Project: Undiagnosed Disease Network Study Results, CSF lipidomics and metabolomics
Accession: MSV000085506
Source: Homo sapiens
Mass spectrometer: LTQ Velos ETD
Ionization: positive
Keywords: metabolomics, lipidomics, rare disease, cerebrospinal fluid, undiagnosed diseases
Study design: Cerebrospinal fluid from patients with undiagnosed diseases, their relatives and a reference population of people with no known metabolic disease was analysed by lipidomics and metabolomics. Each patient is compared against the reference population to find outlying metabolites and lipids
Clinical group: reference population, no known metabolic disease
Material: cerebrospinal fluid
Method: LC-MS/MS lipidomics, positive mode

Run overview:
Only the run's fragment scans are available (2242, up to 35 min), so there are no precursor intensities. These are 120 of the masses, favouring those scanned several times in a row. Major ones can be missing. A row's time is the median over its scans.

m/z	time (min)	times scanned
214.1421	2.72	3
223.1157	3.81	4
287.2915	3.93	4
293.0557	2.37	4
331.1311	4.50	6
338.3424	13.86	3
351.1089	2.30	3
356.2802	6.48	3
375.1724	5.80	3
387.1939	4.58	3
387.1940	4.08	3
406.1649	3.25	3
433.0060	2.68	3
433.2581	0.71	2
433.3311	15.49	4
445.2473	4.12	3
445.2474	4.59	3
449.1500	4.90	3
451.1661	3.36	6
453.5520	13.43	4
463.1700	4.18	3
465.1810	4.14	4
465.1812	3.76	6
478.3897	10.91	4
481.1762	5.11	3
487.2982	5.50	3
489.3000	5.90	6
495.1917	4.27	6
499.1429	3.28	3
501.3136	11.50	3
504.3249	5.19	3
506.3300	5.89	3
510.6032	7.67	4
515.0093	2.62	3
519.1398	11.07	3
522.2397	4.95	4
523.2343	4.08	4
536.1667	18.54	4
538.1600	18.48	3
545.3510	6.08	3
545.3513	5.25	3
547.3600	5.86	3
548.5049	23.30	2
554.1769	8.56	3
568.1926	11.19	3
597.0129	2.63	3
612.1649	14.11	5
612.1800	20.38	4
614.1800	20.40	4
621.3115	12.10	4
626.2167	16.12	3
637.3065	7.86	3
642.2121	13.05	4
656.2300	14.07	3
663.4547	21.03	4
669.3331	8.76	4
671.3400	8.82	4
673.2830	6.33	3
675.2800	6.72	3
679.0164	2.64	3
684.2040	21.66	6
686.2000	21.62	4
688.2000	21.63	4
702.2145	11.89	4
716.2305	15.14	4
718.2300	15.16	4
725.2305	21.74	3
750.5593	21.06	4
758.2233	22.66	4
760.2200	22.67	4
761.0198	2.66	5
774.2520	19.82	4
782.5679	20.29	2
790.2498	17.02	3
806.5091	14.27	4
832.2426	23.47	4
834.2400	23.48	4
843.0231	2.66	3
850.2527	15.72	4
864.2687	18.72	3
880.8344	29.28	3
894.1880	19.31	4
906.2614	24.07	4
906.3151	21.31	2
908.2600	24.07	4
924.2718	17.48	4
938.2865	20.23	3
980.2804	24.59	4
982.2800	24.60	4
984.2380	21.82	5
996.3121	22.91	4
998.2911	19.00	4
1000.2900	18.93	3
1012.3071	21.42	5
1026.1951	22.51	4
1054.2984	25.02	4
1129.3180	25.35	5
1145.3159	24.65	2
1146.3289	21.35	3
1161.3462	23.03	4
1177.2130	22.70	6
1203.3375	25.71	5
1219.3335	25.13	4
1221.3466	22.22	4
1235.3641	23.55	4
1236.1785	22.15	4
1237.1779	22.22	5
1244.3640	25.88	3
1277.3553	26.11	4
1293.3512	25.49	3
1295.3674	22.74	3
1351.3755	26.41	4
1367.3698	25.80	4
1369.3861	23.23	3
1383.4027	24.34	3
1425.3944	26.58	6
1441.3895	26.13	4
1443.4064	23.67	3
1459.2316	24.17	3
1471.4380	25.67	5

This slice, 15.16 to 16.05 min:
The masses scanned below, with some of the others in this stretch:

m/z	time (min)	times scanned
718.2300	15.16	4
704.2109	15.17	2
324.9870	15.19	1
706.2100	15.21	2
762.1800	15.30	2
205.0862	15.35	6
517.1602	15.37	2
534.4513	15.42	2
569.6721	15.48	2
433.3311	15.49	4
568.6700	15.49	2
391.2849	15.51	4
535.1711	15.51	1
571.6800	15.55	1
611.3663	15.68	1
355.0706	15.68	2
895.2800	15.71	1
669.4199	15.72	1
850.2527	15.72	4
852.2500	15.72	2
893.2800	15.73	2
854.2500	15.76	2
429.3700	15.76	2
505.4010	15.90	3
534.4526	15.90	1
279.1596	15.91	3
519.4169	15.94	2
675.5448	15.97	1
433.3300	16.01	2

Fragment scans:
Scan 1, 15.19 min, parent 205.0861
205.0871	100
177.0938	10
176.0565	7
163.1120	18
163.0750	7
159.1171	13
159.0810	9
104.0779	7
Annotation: Ion formula probably C12H13O3+.

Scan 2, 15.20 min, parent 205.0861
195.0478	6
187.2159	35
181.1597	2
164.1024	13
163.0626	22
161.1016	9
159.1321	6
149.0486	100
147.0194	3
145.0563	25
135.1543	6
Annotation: Ion formula C12H13O3+; adduct and structure open. This scan alone may not settle the call. Some main peaks are unassigned, so the spectrum may be mixed.

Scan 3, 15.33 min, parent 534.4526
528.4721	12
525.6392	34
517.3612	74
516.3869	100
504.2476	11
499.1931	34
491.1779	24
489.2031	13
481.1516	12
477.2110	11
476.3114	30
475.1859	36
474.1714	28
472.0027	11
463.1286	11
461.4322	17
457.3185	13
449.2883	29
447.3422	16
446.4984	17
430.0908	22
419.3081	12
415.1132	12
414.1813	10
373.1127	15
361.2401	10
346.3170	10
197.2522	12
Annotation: Ion formula probably C33H60NO4+. This scan alone may not settle the call. Some main peaks are unassigned, so the spectrum may be mixed.

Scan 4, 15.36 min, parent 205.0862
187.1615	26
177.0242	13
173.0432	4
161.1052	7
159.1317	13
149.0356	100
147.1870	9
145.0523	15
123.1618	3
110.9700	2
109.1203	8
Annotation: Ion formula probably C12H13O3+. This scan alone may not settle the call. Some main peaks are unassigned, so the spectrum may be mixed.

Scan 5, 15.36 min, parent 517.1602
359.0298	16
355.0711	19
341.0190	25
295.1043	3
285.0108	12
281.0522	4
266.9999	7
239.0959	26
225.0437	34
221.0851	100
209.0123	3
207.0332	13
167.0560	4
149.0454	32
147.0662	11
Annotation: Reads as siloxane background ion.

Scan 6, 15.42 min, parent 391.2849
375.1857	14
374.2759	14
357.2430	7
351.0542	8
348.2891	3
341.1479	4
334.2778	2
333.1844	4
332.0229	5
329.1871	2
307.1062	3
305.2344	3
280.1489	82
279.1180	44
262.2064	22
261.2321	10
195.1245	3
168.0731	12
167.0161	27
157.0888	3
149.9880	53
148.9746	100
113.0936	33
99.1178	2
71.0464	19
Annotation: Ion formula probably C24H39O4+. This scan alone may not settle the call. Some main peaks are unassigned, so the spectrum may be mixed.

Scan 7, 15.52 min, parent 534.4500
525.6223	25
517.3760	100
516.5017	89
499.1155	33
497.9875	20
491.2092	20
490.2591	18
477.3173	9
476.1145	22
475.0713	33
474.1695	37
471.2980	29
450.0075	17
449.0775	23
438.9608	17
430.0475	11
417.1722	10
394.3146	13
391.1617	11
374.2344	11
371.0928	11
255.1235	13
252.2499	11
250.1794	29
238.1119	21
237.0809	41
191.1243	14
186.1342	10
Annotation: Ion formula probably C33H60NO4+. This scan alone may not settle the call.

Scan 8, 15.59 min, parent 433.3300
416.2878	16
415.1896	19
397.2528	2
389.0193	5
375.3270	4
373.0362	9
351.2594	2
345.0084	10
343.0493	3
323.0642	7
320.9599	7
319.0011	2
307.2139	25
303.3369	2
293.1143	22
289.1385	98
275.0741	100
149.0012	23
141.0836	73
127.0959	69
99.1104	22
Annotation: Ion formula probably C27H45O4+. This scan alone may not settle the call. Some main peaks are unassigned, so the spectrum may be mixed.

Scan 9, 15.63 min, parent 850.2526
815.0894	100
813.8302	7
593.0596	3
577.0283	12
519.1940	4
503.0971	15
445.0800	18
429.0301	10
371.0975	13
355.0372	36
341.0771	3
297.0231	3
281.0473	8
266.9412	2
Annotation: Reads as siloxane background ion. This scan alone may not settle the call.

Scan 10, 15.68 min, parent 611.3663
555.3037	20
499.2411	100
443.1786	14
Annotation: Ion formula probably C40H52O3P+. Likely class: Benzene and substituted derivatives.
Chance of each structure for C40H51O3P [M+H]+: CC(C)(C)c1ccc(OP(Oc2ccc(-c3ccccc3)cc2)Oc2ccc(C(C)(C)C)cc2C(C)(C)C)c(C(C)(C)C)c1 (in silico) (10%) | something else (90%)
Peak formulas, by exact mass: 555.3037 = C36H44O3P+ loss of C4H8 | 499.2411 = C32H36O3P+ | 443.1786 = C28H28O3P+

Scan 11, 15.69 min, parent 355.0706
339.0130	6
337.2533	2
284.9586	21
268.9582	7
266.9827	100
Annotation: Reads as siloxane background ion. This scan alone may not settle the call.

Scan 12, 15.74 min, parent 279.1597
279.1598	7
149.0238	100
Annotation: Likely formula C16H22O4 ([M+H]+, ion C16H23O4+). Likely class: Benzene and substituted derivatives.
Chance of each structure for C16H22O4 [M+H]+: Octyl hydrogen phthalate, CCCCCCCCOC(=O)c1ccccc1C(=O)O (28%) | Dibutyl phthalate, CCCCOC(=O)c1ccccc1C(=O)OCCCC (6%) | Diisobutyl phthalate, CC(C)COC(=O)c1ccccc1C(=O)OCC(C)C (6%) | something else (60%)
Peak formulas, by exact mass: 279.1598 = precursor | 149.0238 = C8H5O3+

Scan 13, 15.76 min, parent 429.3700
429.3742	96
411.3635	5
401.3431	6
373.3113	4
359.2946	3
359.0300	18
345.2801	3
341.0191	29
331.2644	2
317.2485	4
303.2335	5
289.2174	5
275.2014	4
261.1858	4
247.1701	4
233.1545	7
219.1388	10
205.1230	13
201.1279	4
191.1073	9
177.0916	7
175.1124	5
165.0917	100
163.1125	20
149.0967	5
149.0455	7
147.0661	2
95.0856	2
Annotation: Low-mass fragments fit 165.0917 C10H13O2+, 163.1125 C11H15O+, 149.0967 C10H13O+.

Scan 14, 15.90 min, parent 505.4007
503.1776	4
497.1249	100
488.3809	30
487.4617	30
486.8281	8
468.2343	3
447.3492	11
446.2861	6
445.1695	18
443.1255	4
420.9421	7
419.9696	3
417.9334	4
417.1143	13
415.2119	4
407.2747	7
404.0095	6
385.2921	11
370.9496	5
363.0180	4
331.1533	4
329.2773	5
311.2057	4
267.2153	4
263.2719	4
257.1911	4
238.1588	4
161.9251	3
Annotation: Ion formula probably C30H53N2O4+. This scan alone may not settle the call. Some main peaks are unassigned, so the spectrum may be mixed.

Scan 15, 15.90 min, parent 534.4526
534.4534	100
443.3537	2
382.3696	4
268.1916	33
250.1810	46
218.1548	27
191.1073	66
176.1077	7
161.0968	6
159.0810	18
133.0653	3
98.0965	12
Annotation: Likely formula C33H59NO4 ([M+H]+, ion C33H60NO4+).
Chance of each structure for C33H59NO4 [M+H]+: CCCCCCCCCCCCCCCCCC(=O)OC(CNC(C)C)COc1ccc(CCOC)cc1 (in silico) (20%) | something else (80%)
Peak formulas, by exact mass: 534.4534 = precursor | 382.3696 = C24H48NO2+ | 268.1916 = C15H26NO3+ | 250.1810 = C15H24NO2+ | 218.1548 = C14H20NO+ | 191.1073 = C12H15O2+ | 176.1077 = C11H14NO+ | 161.0968 = C11H13O+ | 159.0810 = C11H11O+ | 133.0653 = C9H9O+ | 98.0965 = C6H12N+

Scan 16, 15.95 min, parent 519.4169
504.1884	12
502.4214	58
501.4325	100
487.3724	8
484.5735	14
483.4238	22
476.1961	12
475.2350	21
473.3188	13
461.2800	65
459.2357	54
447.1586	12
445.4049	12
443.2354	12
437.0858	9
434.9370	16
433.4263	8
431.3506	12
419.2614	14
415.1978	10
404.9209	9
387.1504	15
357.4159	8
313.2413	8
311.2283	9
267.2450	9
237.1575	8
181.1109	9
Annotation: Ion formula probably C31H55N2O4+. This scan alone may not settle the call.

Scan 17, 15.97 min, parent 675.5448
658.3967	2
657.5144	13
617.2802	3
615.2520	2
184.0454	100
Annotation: Ion formula probably C37H76N2O6P+. This scan alone may not settle the call.

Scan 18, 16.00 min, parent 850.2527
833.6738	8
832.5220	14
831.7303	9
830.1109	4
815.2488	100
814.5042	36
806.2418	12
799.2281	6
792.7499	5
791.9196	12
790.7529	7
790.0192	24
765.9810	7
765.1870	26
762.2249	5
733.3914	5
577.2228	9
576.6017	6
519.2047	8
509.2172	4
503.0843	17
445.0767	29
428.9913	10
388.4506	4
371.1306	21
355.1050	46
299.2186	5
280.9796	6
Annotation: Reads as siloxane background ion. This scan alone may not settle the call.

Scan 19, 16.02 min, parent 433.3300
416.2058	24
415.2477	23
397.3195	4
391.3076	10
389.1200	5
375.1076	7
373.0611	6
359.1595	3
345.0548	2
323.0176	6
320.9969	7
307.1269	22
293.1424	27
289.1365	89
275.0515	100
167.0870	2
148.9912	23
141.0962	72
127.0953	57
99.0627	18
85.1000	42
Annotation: Ion formula probably C27H45O4+. This scan alone may not settle the call. Some main peaks are unassigned, so the spectrum may be mixed.

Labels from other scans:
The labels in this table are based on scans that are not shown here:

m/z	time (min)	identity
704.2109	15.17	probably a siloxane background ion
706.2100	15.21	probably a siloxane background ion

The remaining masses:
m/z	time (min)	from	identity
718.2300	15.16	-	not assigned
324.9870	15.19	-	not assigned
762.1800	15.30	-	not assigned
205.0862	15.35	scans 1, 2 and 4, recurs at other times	tentatively C12H13O3+ (perhaps background, or a peak's tail)
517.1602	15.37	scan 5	probably a siloxane background ion
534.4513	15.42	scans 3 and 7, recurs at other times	tentatively C33H60NO4+ (the spectrum may be mixed) (perhaps background, or a peak's tail)
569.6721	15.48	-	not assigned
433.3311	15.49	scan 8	tentatively C27H45O4+ (the spectrum may be mixed)
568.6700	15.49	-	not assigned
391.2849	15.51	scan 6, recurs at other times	tentatively C24H39O4+ (the spectrum may be mixed) (perhaps background, or a peak's tail)
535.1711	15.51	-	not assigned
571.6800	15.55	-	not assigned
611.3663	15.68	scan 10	tentatively C40H52O3P+
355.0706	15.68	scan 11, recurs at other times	probably a siloxane background ion (perhaps background, or a peak's tail)
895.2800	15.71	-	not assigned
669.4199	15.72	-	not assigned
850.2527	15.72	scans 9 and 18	probably a siloxane background ion
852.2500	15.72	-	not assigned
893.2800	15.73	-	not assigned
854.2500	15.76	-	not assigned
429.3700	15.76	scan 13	not assigned
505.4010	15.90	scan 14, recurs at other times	tentatively C30H53N2O4+ (the spectrum may be mixed) (perhaps background, or a peak's tail)
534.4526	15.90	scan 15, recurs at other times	probably C33H59NO4 [M+H]+ (perhaps background, or a peak's tail)
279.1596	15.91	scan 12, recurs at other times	probably C16H22O4 [M+H]+ (perhaps background, or a peak's tail)
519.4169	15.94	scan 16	tentatively C31H55N2O4+
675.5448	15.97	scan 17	tentatively C37H76N2O6P+
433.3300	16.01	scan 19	tentatively C27H45O4+ (the spectrum may be mixed)